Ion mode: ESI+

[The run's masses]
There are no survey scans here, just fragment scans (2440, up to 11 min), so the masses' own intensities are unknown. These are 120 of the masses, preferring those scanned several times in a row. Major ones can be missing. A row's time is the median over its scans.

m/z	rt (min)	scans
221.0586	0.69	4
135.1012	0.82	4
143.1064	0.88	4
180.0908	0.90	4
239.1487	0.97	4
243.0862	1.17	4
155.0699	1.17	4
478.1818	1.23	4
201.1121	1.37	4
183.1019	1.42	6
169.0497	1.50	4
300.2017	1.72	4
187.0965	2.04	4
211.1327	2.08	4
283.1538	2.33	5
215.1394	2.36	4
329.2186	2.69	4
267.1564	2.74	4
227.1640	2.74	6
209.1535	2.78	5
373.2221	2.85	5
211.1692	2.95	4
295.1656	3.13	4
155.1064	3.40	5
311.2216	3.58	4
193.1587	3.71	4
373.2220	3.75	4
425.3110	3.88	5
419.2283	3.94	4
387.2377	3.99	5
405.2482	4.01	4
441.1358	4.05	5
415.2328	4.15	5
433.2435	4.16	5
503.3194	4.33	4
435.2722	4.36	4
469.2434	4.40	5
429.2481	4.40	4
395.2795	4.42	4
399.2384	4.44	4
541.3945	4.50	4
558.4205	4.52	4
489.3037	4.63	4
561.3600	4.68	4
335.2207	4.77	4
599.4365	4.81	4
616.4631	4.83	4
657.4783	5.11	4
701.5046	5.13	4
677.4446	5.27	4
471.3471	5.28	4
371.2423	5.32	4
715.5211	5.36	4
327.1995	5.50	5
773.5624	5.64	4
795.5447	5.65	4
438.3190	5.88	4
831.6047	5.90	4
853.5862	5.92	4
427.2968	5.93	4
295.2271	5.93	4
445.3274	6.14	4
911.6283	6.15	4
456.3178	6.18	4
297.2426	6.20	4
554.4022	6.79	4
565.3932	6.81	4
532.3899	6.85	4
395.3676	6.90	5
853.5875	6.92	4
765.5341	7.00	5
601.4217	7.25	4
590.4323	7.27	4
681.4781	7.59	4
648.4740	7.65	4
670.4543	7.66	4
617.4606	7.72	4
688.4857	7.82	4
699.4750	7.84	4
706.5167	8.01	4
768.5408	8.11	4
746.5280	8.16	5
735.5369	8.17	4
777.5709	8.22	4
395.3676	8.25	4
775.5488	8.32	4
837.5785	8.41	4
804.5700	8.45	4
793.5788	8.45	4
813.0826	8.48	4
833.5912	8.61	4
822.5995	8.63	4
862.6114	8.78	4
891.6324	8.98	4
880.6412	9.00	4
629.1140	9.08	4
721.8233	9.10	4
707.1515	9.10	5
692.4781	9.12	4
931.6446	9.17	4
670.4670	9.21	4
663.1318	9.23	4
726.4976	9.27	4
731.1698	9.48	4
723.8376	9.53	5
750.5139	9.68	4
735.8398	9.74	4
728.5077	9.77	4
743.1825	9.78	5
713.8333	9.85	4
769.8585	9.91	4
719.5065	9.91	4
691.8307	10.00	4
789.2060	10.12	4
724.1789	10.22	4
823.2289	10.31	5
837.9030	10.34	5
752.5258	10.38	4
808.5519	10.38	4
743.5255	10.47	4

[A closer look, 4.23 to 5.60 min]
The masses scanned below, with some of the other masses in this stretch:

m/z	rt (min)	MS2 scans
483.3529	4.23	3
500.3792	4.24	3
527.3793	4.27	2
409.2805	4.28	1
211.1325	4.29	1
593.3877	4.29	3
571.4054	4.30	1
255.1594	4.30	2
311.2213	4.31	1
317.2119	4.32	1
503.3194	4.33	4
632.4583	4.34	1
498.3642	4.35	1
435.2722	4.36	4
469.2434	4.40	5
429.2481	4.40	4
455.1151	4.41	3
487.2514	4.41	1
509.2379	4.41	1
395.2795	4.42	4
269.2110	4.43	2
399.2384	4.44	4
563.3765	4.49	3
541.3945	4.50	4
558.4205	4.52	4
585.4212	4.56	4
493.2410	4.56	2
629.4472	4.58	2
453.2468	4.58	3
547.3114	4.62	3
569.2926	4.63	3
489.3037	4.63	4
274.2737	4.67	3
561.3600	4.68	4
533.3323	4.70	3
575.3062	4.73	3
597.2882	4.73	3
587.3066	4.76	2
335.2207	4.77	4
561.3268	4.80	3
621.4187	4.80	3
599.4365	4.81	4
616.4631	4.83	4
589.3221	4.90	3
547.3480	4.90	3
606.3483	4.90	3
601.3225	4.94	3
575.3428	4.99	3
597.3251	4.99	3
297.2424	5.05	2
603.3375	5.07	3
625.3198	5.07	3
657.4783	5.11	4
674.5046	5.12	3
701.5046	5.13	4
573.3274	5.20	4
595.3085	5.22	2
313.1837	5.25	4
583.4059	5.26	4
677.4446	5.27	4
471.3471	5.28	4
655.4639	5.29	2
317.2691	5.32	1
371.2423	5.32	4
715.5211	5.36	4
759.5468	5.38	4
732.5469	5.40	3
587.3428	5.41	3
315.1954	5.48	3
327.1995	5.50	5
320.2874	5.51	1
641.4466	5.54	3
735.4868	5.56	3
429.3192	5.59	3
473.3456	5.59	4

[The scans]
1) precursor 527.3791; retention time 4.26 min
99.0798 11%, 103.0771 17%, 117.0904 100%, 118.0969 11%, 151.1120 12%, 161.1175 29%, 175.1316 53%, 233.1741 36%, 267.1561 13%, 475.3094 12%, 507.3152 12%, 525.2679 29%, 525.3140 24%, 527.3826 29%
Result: Tentative composition C26H55O10+. Estimated probability 0.61.
Possible structures for C26H54O10 [M+H]+ (probability):
- CCOCC(O)COC(C)COC(C)COC(C)COC(C)COC(C)COC(C)COC(C)CO: 0.21
- COCCOCCCOCCCOCCCOCCCOCCCOCCCOCCCOCCO: 0.04
- something else: 0.75
Assigned peaks:
- 527.3826 = C26H55O10+ (precursor)
- 233.1741 = C12H25O4+
- 175.1316 = C9H19O3+
- 161.1175 = C8H17O3+
- 151.1120 = C10H15O+
- 117.0904 = C6H13O2+
- 99.0798 = C6H11O+

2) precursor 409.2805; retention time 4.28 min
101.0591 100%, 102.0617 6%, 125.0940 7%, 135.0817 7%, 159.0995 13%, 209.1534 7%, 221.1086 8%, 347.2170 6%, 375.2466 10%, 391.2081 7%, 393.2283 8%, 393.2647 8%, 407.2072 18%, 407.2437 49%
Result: Tentative composition C21H37N4O4+. This spectrum alone may not be enough to confirm it. Estimated probability 0.59.
Assigned peaks:
- 209.1534 = C13H21O2+
- 101.0591 = C5H9O2+

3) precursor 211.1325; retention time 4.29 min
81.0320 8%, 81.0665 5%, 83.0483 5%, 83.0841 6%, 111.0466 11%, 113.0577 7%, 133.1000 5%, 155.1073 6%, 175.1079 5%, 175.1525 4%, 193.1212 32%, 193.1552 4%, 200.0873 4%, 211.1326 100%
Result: Tentative composition C12H19O3+.

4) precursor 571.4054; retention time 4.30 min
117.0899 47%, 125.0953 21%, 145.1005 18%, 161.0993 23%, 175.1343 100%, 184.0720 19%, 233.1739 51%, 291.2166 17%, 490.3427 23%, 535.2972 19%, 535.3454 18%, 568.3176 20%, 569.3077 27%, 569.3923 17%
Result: Low-mass fragments fit 145.1005 C11H13+, 125.0953 C8H13O+.

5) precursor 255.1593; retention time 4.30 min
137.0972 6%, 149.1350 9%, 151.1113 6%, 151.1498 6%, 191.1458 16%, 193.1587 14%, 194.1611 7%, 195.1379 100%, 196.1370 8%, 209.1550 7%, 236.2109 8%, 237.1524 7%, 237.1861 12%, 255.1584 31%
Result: C14H23O4+; most likely C14H22O4 as [M+H]+. No structure assigned. Estimated probability 0.79.
Assigned peaks:
- 255.1584 = C14H23O4+ (precursor)
- 195.1379 = C12H19O2+ (loss of C2H4O2)
- 193.1587 = C13H21O+ (loss of CH2O3)
- 151.1113 = C10H15O+

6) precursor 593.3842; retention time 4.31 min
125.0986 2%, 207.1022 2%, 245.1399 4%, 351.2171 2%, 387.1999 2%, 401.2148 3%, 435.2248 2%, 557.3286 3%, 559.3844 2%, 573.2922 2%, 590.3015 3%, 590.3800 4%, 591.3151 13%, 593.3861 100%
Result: Unknown.

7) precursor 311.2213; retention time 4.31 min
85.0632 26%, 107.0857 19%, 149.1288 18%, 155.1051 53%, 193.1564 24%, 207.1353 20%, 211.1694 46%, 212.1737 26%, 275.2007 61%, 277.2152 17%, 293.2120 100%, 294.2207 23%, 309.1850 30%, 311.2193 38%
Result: C18H31O4+; most likely C18H30O4 as [M+H]+. No structure assigned.

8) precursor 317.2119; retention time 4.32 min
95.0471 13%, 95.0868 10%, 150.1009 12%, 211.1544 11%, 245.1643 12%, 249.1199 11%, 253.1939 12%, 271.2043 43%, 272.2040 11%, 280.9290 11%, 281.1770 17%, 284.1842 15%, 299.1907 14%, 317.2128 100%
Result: Unknown.

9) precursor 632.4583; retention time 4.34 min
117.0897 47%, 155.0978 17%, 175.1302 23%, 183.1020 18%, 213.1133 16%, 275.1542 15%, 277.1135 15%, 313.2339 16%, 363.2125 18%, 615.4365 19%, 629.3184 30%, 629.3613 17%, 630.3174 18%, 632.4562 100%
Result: Unknown.

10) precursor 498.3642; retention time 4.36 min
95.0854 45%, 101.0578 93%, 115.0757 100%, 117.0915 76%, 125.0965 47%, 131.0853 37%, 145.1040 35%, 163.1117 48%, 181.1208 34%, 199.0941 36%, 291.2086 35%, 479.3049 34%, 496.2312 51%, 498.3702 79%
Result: Low-mass fragments fit 163.1117 C11H15O+, 131.0853 C10H11+, 95.0854 C7H11+.

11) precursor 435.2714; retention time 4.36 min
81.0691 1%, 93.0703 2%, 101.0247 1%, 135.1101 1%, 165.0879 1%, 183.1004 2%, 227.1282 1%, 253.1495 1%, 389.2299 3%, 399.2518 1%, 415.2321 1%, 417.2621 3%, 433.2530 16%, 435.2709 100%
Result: Tentative composition C23H40NaO6+.

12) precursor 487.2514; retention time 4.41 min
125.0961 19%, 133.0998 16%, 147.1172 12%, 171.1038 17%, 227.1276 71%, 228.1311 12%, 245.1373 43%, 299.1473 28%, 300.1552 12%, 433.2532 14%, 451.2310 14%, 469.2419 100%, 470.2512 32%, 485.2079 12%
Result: Low-mass fragments fit 125.0961 C8H13O+.

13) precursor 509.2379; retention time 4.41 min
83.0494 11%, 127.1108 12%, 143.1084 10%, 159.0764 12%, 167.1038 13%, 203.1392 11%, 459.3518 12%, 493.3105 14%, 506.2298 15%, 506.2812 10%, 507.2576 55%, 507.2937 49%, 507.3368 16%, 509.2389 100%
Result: Low-mass fragments fit 159.0764 C6H11N2O3+, 83.0494 C5H7O+.

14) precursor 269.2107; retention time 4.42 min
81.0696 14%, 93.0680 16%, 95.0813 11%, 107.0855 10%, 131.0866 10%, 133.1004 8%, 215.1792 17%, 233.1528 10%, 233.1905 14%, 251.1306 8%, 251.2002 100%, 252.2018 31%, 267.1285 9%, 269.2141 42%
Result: The ion is C16H29O3+. Estimated probability 0.97.
Assigned peaks:
- 251.2002 = C16H27O2+ (loss of H2O)
- 215.1792 = C16H23+ (loss of 3 H2O)
- 133.1004 = C10H13+
- 107.0855 = C8H11+
- 81.0696 = C6H9+

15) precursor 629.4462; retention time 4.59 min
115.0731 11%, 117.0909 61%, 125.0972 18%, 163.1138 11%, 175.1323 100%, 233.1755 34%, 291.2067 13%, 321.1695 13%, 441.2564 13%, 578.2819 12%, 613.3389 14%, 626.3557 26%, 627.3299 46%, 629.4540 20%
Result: Low-mass fragments fit 117.0909 C6H13O2+.

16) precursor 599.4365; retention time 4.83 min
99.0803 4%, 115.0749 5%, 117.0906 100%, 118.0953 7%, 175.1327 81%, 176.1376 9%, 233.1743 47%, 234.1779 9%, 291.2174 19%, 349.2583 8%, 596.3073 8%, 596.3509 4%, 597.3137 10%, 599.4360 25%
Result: [M+H]+ of C30H62O11: PPG (10), CC(O)COC(C)COC(C)COC(C)COC(C)COC(C)COC(C)COC(C)COC(C)COC(C)CO, or an isomer much like it. Estimated probability 0.97. Likely class: Organooxygen compounds.
Possible structures for C30H62O11 [M+H]+ (probability):
- PPG (10), CC(O)COC(C)COC(C)COC(C)COC(C)COC(C)COC(C)COC(C)COC(C)COC(C)CO: 0.44
- CC(O)COC(C)COC(C)COC(C)COC(C)COCC(C)OCC(C)OCC(C)OCC(C)OCC(C)O: 0.13
- something else: 0.43
Assigned peaks:
- 599.4360 = C30H63O11+ (precursor)
- 349.2583 = C18H37O6+
- 233.1743 = C12H25O4+
- 175.1327 = C9H19O3+
- 117.0906 = C6H13O2+
- 115.0749 = C6H11O2+
- 99.0803 = C6H11O+

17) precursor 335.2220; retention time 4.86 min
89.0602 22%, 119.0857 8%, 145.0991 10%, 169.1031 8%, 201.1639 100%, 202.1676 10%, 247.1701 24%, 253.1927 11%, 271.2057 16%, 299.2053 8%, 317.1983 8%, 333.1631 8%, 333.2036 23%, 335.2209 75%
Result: The ion is C20H31O4+. Estimated probability 0.91.
Assigned peaks:
- 335.2209 = C20H31O4+ (precursor)
- 271.2057 = C19H27O+ (loss of CH2O2 + H2O)
- 201.1639 = C15H21+
- 119.0857 = C9H11+

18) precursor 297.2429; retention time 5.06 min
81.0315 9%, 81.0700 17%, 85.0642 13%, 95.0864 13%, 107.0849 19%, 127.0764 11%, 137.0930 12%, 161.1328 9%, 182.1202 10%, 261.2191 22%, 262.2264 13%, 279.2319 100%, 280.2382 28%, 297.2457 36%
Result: The ion is C18H33O3+. Estimated probability 0.98.
Assigned peaks:
- 279.2319 = C18H31O2+ (loss of H2O)
- 161.1328 = C12H17+
- 107.0849 = C8H11+
- 85.0642 = C5H9O+
- 81.0700 = C6H9+

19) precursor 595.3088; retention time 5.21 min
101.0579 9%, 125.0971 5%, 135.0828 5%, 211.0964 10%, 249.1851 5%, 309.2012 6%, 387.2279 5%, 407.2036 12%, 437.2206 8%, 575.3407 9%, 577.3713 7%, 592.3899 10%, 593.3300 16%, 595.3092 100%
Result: Tentative composition C30H44N4NaO7+. This ion alone may not settle the call.

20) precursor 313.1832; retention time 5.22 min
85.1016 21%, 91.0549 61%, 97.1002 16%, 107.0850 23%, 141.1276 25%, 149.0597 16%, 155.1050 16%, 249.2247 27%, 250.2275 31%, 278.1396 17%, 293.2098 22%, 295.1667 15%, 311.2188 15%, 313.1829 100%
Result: Low-mass fragments fit 107.0850 C8H11+.

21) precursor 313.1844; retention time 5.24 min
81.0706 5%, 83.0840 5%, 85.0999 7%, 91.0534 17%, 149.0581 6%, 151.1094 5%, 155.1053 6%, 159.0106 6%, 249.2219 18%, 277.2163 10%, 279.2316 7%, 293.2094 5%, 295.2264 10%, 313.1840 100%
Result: Unassigned.

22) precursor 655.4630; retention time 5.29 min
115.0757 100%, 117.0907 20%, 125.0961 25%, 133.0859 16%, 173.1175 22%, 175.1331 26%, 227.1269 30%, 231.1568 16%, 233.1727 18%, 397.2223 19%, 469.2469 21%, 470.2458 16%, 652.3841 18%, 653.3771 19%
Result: Low-mass fragments fit 133.0859 C6H13O3+, 125.0961 C8H13O+, 117.0907 C6H13O2+. Commonly read as 133.0859 (polyethylene glycol unit), though other structures fit.

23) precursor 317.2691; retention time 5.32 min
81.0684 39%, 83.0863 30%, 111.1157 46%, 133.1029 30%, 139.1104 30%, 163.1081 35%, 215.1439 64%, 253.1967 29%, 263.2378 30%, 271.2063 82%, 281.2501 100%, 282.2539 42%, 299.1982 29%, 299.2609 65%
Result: Tentative composition C18H37O4+.

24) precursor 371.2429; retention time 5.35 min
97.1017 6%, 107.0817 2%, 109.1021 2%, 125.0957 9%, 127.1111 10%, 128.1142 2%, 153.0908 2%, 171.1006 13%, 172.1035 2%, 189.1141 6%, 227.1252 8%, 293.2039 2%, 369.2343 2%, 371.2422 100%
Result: The ion is C20H35O6+. Estimated probability 0.90.
Assigned peaks:
- 371.2422 = C20H35O6+ (precursor)
- 171.1006 = C9H15O3+
- 153.0908 = C9H13O2+
- 127.1111 = C8H15O+
- 125.0957 = C8H13O+
- 97.1017 = C7H13+

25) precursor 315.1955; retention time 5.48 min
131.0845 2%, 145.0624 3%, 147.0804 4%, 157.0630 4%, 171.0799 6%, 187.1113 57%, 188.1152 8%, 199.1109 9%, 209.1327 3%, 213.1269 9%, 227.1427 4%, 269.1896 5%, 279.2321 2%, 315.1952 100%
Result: Level 2: 1,4a-dimethyl-9-oxo-7-propan-2-yl-3,4,10,10a-tetrahydro-2H-phenanthrene-1-carboxylic acid | C20H26O3 | [M+H]+ | CC(C)c1ccc2c(c1)C(=O)CC1C(C)(C(=O)O)CCCC21C.
Assigned peaks:
- 315.1952 = C20H27O3+ (precursor)
- 269.1896 = C19H25O+ (loss of CH2O2)
- 227.1427 = C16H19O+ (loss of C4H8O2)
- 213.1269 = C15H17O+
- 209.1327 = C16H17+
- 199.1109 = C14H15O+
- 187.1113 = C13H15O+
- 171.0799 = C12H11O+
- 147.0804 = C10H11O+
- 131.0845 = C10H11+

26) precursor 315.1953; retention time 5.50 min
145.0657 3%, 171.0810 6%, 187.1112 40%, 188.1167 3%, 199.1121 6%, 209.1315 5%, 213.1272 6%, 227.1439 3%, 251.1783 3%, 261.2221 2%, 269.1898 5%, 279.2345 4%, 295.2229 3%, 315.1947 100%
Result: [M+H]+ of C20H26O3; best candidate, uncertain: CC(C)c1ccc2c(c1)C(=O)CC1C(C)(C(=O)O)CCCC21C. Estimated probability 0.65. Likely class: Prenol lipids.
Possible structures for C20H26O3 [M+H]+ (probability):
- CC(C)c1ccc2c(c1)C(=O)CC1C(C)(C(=O)O)CCCC21C: 0.65
- CC(C)c1ccc2c(c1)C(=O)CC1C(C)(C)CCCC21C(=O)O: 0.06
- CC(C)c1ccc2c(c1)C(=O)CC1C(C)(OC=O)CCCC21C: 0.05
- CC(C)c1ccc2c(c1)CC(=O)C1C(C)(C(=O)O)CCCC21C: 0.04
- CC(C)c1ccc2c(c1)C(=O)CC1(C)C(C(=O)O)CCCC21C: 0.04
- something else: 0.16
Assigned peaks:
- 315.1947 = C20H27O3+ (precursor)
- 269.1898 = C19H25O+ (loss of CH2O2)
- 251.1783 = C19H23+ (loss of CH2O2 + H2O)
- 213.1272 = C15H17O+
- 209.1315 = C16H17+
- 199.1121 = C14H15O+
- 187.1112 = C13H15O+

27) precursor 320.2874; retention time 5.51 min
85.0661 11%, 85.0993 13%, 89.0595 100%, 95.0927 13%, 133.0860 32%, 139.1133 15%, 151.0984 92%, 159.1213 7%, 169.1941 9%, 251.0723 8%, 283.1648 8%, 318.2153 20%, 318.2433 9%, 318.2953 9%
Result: Tentative composition C18H39O4+. The selected precursor is its M+1 isotope peak.

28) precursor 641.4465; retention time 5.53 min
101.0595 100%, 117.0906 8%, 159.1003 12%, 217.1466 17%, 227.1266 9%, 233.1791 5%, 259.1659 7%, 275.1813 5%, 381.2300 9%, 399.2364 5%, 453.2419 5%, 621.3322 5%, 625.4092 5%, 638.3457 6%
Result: Tentative composition C32H65O12+. Estimated probability 0.85.
Assigned peaks:
- 227.1266 = C12H19O4+
- 159.1003 = C8H15O3+
- 117.0906 = C6H13O2+
- 101.0595 = C5H9O2+

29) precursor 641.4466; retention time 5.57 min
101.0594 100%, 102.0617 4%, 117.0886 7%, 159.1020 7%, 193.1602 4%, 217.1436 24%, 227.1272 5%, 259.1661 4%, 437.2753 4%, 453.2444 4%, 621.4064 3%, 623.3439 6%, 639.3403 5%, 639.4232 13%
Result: The ion is C32H65O12+. Estimated probability 0.95.
Assigned peaks:
- 227.1272 = C12H19O4+
- 217.1436 = C11H21O4+
- 159.1020 = C8H15O3+
- 101.0594 = C5H9O2+

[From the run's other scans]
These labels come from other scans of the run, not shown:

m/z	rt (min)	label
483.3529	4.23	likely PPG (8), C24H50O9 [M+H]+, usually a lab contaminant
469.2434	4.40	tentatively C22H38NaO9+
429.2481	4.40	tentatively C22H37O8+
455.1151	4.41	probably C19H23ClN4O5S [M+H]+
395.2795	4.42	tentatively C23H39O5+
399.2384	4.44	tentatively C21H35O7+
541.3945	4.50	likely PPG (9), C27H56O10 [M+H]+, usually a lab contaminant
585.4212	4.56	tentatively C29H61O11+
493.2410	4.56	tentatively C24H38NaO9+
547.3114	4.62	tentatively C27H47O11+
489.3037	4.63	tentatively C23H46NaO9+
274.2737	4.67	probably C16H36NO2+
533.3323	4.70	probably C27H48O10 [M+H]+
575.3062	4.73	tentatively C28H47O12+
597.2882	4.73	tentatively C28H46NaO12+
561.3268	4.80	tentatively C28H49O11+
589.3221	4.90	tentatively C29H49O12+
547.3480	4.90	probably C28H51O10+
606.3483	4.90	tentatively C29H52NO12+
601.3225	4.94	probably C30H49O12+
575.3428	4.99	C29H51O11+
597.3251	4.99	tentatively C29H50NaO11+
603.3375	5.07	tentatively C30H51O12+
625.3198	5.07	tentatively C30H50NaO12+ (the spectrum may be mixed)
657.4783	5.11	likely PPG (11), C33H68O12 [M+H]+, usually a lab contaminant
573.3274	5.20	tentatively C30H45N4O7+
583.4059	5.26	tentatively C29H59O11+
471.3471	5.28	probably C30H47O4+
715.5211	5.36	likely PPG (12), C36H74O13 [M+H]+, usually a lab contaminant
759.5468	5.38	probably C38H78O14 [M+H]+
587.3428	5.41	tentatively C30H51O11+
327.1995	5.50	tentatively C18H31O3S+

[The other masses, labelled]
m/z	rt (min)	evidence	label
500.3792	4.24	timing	probably [M+NH4]+ of the molecule that gives 483.3529 (likely PPG (8)), usually a lab contaminant
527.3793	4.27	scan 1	tentatively C26H55O10+
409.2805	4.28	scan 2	tentatively C21H37N4O4+
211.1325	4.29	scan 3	tentatively C12H19O3+
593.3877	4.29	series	likely an ethoxylated polymer, in a series with steps of C2H4O
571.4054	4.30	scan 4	unknown
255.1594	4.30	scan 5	probably C14H22O4 [M+H]+
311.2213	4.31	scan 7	probably C18H30O4 [M+H]+
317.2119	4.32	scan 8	unknown
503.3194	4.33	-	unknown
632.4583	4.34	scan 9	unknown
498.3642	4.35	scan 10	unknown
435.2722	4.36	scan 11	tentatively C23H40NaO6+
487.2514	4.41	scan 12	unknown
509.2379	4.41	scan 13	unknown
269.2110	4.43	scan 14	C16H29O3+
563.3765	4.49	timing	probably [M+Na]+ of the molecule that gives 541.3945 (likely PPG (9)), usually a lab contaminant
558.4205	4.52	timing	probably [M+NH4]+ of the molecule that gives 541.3945 (likely PPG (9)), usually a lab contaminant
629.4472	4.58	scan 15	unknown
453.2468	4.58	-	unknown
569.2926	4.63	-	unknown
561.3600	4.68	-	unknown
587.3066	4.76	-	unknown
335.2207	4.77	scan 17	C20H31O4+
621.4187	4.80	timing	probably [M+Na]+ of the molecule that gives 599.4365 (PPG (10) or an isomer), usually a lab contaminant
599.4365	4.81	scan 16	PPG (10) or an isomer, C30H62O11 [M+H]+, usually a lab contaminant
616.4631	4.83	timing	probably [M+NH4]+ of the molecule that gives 599.4365 (PPG (10) or an isomer), usually a lab contaminant
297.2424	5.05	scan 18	C18H33O3+
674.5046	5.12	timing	probably [M+NH4]+ of the molecule that gives 657.4783 (likely PPG (11)), usually a lab contaminant
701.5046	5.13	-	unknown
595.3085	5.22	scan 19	tentatively C30H44N4NaO7+
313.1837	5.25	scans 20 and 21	unknown
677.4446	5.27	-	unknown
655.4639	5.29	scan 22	unknown
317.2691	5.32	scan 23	tentatively C18H37O4+
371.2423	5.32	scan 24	C20H35O6+
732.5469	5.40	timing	probably [M+NH4]+ of the molecule that gives 715.5211 (likely PPG (12)), usually a lab contaminant
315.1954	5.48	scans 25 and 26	putatively 1,4a-dimethyl-9-oxo-7-propan-2-yl-3,4,10,10a-tetrahydro-2H-phenanthrene-1-carboxylic acid, C20H26O3 [M+H]+
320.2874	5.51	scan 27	perhaps an isotope peak of C18H39O4+
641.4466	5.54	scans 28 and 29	tentatively C32H65O12+
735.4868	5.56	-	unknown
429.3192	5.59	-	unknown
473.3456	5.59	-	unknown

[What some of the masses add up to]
- At 4.23 min, 2 masses probably come from one molecule, likely PPG (8) (C24H50O9), usually a lab contaminant: 483.3529 [M+H]+ and 500.3792 [M+NH4]+.
- At 4.50 min, 3 masses probably come from one molecule, likely PPG (9) (C27H56O10), usually a lab contaminant: 541.3945 [M+H]+, 563.3765 [M+Na]+ and 558.4205 [M+NH4]+.
- At 4.81 min, 3 masses probably come from one molecule, PPG (10) or an isomer (C30H62O11), usually a lab contaminant: 599.4365 [M+H]+, 621.4187 [M+Na]+ and 616.4631 [M+NH4]+.
- At 5.11 min, 2 masses probably come from one molecule, likely PPG (11) (C33H68O12), usually a lab contaminant: 657.4783 [M+H]+ and 674.5046 [M+NH4]+.
- At 5.36 min, 2 masses probably come from one molecule, likely PPG (12) (C36H74O13), usually a lab contaminant: 715.5211 [M+H]+ and 732.5469 [M+NH4]+.